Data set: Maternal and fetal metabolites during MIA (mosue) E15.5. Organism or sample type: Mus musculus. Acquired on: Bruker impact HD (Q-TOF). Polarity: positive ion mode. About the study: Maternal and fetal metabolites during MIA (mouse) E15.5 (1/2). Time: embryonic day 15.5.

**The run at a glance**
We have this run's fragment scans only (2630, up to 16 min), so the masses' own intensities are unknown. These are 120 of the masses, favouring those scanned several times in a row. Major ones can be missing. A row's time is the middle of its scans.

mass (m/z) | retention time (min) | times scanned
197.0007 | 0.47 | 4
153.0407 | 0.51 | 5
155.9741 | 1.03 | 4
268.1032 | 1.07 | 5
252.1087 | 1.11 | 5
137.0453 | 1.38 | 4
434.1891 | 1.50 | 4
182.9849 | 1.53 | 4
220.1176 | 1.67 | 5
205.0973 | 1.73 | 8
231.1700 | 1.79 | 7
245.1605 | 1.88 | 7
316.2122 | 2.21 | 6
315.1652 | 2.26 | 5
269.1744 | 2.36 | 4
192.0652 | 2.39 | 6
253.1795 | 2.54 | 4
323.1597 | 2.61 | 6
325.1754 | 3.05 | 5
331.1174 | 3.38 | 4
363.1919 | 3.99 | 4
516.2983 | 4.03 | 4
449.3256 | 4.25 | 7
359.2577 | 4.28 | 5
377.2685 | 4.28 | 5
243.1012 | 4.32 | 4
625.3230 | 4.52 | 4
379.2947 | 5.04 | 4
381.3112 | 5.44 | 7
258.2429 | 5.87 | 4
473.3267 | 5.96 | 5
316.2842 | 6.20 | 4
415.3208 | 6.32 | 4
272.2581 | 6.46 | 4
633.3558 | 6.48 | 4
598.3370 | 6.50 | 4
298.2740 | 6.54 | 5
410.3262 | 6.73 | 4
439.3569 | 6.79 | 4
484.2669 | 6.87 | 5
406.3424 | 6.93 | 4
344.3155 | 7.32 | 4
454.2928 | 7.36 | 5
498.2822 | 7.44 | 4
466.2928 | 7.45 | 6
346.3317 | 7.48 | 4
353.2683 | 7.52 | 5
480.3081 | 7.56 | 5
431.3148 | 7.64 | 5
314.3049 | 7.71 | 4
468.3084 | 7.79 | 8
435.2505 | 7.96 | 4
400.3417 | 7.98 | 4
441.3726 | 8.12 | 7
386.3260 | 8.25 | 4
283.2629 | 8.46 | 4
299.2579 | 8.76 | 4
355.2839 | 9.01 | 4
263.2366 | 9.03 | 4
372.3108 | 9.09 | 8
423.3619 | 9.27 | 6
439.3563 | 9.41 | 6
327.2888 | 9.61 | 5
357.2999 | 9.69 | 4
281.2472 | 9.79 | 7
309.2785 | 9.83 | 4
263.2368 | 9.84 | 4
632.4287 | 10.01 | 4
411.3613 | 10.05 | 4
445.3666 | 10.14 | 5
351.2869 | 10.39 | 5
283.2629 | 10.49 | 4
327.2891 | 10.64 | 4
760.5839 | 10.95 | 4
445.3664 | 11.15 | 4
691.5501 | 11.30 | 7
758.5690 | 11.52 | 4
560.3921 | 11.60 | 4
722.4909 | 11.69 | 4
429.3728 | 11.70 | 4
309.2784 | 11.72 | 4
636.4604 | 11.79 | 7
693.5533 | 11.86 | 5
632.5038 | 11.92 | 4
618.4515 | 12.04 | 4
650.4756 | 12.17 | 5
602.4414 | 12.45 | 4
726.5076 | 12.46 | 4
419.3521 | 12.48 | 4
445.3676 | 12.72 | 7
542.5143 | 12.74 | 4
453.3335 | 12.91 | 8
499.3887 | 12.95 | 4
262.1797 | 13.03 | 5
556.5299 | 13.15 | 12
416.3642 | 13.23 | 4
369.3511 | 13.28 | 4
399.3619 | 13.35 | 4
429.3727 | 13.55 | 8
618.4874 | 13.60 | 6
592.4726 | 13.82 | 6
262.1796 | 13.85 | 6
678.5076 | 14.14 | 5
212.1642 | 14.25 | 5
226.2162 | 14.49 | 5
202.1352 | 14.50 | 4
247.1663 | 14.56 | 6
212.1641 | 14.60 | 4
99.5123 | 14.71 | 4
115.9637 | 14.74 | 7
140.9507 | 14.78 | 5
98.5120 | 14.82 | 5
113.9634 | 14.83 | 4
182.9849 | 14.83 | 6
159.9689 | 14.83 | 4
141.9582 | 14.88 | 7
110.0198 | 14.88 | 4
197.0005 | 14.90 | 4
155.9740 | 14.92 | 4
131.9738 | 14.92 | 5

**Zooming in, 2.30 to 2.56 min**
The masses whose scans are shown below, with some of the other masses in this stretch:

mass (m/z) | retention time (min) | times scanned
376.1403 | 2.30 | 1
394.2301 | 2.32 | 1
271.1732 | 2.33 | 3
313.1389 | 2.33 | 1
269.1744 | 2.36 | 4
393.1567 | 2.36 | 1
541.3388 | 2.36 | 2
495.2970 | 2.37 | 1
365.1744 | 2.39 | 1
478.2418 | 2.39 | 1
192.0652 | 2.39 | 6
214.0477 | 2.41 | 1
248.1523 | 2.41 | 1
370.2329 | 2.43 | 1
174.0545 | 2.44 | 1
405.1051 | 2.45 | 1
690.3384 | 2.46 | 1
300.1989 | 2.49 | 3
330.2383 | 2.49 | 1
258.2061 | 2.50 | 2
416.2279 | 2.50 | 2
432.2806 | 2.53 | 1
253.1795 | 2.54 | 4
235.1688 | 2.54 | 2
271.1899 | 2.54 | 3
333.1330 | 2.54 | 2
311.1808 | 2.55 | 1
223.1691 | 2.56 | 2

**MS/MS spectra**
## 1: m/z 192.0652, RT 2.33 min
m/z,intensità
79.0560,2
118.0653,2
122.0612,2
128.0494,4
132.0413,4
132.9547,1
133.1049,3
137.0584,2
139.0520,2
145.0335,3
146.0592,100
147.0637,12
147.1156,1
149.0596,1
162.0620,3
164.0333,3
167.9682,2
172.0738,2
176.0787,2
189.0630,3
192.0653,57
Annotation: Likely (2-oxo-2,3-dihydro-1H-indol-3-yl)acetic acid, O=C(O)CC1C(O)=Nc2ccccc21 (C10H9NO3, [M+H]+). Estimated probability 0.73. Likely class: Indoles and derivatives. A better scan would help confirm this.
Possible structures for C10H9NO3 [M+H]+ (probability): (2-oxo-2,3-dihydro-1H-indol-3-yl)acetic acid, O=C(O)CC1C(O)=Nc2ccccc21: 0.73; 4-hydroxy-1,2-dihydroquinoline-2-carboxylic acid, O=C(O)C1C=C(O)c2ccccc2N1: 0.03; none of these: 0.24
Peak assignments: 146.0592: C9H8NO+ (CH2O2 lost); 192.0653: precursor

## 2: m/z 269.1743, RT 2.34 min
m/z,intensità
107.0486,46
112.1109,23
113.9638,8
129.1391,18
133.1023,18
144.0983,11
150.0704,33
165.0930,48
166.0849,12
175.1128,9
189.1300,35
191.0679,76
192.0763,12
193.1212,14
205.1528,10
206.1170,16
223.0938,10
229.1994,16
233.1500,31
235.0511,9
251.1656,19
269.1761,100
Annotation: By mass alone: 107.0486 C7H7O+.

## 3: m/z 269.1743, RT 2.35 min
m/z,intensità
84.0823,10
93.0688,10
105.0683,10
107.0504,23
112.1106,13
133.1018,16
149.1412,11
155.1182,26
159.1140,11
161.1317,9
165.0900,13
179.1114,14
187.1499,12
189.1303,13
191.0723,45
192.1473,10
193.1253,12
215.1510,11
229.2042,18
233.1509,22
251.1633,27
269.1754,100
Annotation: Mass differences fit H2O to 251.1633. By mass alone: 161.1317 C12H17+.

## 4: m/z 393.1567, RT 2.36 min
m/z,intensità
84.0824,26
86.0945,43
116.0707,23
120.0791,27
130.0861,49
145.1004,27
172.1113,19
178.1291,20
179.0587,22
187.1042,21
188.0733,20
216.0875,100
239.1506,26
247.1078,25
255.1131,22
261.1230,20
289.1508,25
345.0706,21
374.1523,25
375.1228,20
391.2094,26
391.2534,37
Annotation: By mass alone: 172.1113 C12H14N+, 145.1004 C11H13+, 130.0861 C6H12NO2+, 116.0707 C5H10NO2+.

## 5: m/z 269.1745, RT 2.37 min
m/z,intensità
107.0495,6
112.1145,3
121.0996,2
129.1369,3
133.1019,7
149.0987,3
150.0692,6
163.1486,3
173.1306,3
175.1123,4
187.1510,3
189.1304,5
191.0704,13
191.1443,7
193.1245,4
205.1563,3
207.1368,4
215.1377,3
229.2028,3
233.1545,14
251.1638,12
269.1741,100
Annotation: The ion is C15H25O4+. A better scan would help confirm this.

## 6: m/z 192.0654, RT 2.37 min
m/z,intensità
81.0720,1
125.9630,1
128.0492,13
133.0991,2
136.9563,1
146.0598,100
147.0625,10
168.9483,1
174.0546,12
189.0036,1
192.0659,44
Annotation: The ion is C10H10NO3+. Estimated probability 1.00.
Peak assignments: 128.0492: C9H6N+ (CH2O2 + H2O lost); 146.0598: C9H8NO+ (CH2O2 lost); 174.0546: C10H8NO2+ (H2O lost); 192.0659: precursor

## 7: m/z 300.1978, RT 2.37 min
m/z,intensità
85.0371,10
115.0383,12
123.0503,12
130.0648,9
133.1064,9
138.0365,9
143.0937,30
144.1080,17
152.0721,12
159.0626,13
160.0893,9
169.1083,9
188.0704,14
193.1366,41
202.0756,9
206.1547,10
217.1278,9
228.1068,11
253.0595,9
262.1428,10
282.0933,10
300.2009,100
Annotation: No confident match or formula.

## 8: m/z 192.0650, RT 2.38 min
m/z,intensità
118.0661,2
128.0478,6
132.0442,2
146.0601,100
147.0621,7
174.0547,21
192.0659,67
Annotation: The ion is C10H10NO3+. Estimated probability 1.00. Likely class: Indoles and derivatives.
Peak assignments: 146.0601: C9H8NO+ (CH2O2 lost); 174.0547: C10H8NO2+ (H2O lost); 192.0659: precursor

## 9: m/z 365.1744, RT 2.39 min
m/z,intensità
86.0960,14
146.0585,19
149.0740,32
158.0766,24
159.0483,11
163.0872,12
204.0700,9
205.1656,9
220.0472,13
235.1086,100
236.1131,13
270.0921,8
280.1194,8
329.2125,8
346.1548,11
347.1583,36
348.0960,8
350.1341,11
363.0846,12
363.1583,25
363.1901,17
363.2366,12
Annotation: By mass alone: 86.0960 C5H12N+.

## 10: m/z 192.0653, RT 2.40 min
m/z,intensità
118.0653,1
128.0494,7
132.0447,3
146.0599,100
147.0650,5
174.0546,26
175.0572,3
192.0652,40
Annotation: The ion is C10H10NO3+. Estimated probability 1.00.
Peak assignments: 128.0494: C9H6N+ (CH2O2 + H2O lost); 146.0599: C9H8NO+ (CH2O2 lost); 174.0546: C10H8NO2+ (H2O lost); 192.0652: precursor

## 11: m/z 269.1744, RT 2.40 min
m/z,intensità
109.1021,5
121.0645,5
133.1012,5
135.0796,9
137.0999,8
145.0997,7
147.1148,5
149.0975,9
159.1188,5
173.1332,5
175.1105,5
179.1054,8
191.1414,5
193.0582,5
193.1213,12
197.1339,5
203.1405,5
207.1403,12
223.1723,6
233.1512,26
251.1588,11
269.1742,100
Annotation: The ion is C15H25O4+.

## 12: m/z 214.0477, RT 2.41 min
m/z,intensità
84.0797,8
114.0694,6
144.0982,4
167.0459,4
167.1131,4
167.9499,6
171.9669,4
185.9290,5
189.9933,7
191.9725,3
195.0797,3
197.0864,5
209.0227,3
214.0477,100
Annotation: Comes out with scan 1, and together they fit one molecule, C10H9NO3, as [M+H]+ there and [M+Na]+ here. That would make the ion C10H9NNaO3+.

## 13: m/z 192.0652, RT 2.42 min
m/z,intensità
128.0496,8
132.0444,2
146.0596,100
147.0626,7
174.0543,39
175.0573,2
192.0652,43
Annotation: The ion is C10H10NO3+. Estimated probability 1.00. Likely class: Indoles and derivatives.
Peak assignments: 128.0496: C9H6N+ (CH2O2 + H2O lost); 146.0596: C9H8NO+ (CH2O2 lost); 174.0543: C10H8NO2+ (H2O lost); 192.0652: precursor

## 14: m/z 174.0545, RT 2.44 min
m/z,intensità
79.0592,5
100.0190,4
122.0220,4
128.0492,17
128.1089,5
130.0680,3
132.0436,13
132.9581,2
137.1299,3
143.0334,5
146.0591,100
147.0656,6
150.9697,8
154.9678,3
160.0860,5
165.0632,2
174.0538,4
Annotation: Elutes with scan 1, and together they fit one molecule, C10H9NO3, as [M+H]+ there and [M+H-H2O]+ here. The ion is then C10H8NO2+.
Peak assignments: 128.0492: C9H6N+ (CH2O2 lost); 132.0436: C8H6NO+ (C2H2O lost); 146.0591: C9H8NO+ (CO lost); 174.0538: precursor

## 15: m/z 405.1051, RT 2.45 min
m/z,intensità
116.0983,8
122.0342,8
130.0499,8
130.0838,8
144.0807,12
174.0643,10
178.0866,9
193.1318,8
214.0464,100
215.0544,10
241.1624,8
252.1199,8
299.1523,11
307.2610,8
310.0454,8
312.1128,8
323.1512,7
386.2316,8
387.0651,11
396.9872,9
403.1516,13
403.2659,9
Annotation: Appears at about the same time as scan 1, and the two masses fit one molecule, C10H9NO3, as [M+H]+ there and [2M+Na]+ here. Likely (2-oxo-2,3-dihydro-1H-indol-3-yl)acetic acid, O=C(O)CC1C(O)=Nc2ccccc21 (C10H9NO3, [2M+Na]+). Estimated probability 0.72. Likely class: Indoles and derivatives. Another ion of the same compound would help confirm this.
Peak assignments: 130.0499: C5H8NO3+; 144.0807: C10H10N+; 174.0643: C9H11NaO2+•; 178.0866: C10H12NO2+; 214.0464: C10H9NNaO3+ (C10H9NO3 lost); 215.0544: C9H11O6+ (C11H7N2Na lost)

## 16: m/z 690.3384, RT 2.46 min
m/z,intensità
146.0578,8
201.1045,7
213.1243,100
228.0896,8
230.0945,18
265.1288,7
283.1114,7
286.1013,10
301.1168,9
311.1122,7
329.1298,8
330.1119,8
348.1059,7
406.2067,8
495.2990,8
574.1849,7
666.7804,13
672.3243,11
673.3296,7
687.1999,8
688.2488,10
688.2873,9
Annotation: Best ion formula, uncertain: C38H48N3O9+.

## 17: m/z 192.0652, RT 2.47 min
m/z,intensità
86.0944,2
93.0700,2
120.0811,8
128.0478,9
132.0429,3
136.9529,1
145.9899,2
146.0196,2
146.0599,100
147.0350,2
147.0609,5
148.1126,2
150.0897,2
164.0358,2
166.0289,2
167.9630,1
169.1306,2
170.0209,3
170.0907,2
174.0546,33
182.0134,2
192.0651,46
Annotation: C10H10NO3+; most likely C10H9NO3 as [M+H]+. No structure assigned. A better scan would help confirm this. Estimated probability 0.93.
Possible structures for C10H9NO3 [M+H]+ (probability): (2-oxo-2,3-dihydro-1H-indol-3-yl)acetic acid, O=C(O)CC1C(O)=Nc2ccccc21: 0.20; 3-oxo-2,4-dihydro-1H-quinoline-2-carboxylic acid, O=C(O)C1Nc2ccccc2CC1=O: 0.06; 2-oxo-1,2,3,4-tetrahydroquinoline-4-carboxylic acid, O=C(O)C1CC(O)=Nc2ccccc21: 0.03; 5-hydroxyindole-3-acetic acid, O=C(O)Cc1c[nH]c2ccc(O)cc12: 0.03; none of these: 0.68
Peak assignments: 120.0811: C8H10N+ (C2O3 lost); 146.0599: C9H8NO+ (CH2O2 lost); 174.0546: C10H8NO2+ (H2O lost); 192.0651: precursor

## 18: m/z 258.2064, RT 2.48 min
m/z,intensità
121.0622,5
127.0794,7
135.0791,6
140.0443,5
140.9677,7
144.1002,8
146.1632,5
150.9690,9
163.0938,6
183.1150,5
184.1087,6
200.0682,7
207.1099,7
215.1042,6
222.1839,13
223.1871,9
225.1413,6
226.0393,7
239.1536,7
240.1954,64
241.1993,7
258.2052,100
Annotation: The ion is C14H28NO3+.

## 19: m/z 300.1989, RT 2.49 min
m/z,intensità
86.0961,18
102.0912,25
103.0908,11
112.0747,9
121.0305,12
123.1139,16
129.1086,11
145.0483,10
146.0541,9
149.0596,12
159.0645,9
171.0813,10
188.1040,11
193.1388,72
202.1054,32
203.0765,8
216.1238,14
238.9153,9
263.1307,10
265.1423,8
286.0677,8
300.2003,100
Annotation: By mass alone: 102.0912 C5H12NO+, 86.0961 C5H12N+. Often a marker: 86.0961 (leucine or isoleucine immonium); isomers are possible.

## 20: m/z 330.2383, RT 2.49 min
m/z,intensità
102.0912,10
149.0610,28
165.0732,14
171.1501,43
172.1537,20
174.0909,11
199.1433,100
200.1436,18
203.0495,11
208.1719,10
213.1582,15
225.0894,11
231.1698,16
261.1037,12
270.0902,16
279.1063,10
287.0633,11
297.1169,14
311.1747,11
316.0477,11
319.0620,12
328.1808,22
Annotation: Best ion formula, uncertain: C16H32N3O4+.

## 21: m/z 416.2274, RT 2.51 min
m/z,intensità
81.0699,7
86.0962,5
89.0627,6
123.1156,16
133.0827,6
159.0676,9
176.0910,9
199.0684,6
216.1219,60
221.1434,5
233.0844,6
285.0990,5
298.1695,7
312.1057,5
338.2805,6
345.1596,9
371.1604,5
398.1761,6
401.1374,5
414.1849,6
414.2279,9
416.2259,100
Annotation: By mass alone: 86.0962 C5H12N+, 81.0699 C6H9+. Tentative formulas, best first: C20H34NO8+ 0.14.

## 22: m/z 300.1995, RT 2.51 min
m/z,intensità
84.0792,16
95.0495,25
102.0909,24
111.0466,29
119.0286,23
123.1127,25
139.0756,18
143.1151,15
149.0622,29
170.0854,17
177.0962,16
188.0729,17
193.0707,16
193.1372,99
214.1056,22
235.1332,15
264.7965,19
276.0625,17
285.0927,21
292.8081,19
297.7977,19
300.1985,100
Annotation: By mass alone: 139.0756 C8H11O2+, 102.0909 C5H12NO+, 95.0495 C6H7O+.

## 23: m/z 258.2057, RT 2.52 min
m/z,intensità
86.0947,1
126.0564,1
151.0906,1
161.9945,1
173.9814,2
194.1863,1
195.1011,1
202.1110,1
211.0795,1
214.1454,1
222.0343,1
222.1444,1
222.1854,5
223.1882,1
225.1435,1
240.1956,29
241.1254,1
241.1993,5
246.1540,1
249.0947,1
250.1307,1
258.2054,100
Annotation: C14H28NO3+; most likely C14H27NO3 as [M+H]+. No structure assigned. Estimated probability 0.84.
Peak assignments: 222.1854: C14H24NO+ (2 H2O lost); 240.1956: C14H26NO2+ (H2O lost); 258.2054: precursor

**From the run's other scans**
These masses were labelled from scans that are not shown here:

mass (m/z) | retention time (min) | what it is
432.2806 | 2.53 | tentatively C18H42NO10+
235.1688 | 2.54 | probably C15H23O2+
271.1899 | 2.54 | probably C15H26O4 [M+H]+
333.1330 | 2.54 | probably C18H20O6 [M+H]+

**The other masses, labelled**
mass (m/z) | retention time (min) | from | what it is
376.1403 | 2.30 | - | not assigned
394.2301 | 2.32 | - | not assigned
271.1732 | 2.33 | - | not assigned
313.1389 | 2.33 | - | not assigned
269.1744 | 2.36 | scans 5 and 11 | probably C15H25O4+
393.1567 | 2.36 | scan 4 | not assigned
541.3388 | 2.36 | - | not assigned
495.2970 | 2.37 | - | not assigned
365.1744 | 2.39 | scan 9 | not assigned
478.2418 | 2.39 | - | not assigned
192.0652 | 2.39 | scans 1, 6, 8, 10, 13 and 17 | likely (2-oxo-2,3-dihydro-1H-indol-3-yl)acetic acid, C10H9NO3 [M+H]+
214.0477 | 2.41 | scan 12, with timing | probably [M+Na]+ of the molecule that gives 192.0652 (likely (2-oxo-2,3-dihydro-1H-indol-3-yl)acetic acid)
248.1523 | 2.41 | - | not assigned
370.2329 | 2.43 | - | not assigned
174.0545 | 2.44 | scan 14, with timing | probably [M+H-H2O]+ of the molecule that gives 192.0652 (likely (2-oxo-2,3-dihydro-1H-indol-3-yl)acetic acid)
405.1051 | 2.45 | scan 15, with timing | probably [2M+Na]+ of the molecule that gives 192.0652 (likely (2-oxo-2,3-dihydro-1H-indol-3-yl)acetic acid)
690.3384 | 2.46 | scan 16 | tentatively C38H48N3O9+
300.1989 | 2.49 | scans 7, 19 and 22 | not assigned
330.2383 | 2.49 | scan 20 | tentatively C16H32N3O4+
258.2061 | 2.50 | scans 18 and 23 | probably C14H27NO3 [M+H]+
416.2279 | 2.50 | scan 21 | not assigned
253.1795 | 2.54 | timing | probably [M+H-H2O]+ of the molecule that gives 271.1899 (C15H26O4)
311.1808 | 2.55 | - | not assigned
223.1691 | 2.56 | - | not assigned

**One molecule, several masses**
- At 2.39 min, 4 masses probably come from one molecule, likely (2-oxo-2,3-dihydro-1H-indol-3-yl)acetic acid (C10H9NO3): 192.0652 [M+H]+, 214.0477 [M+Na]+, 174.0545 [M+H-H2O]+ and 405.1051 [2M+Na]+.
- At 2.54 min, 2 masses probably come from one molecule, C15H26O4: 271.1899 [M+H]+ and 253.1795 [M+H-H2O]+.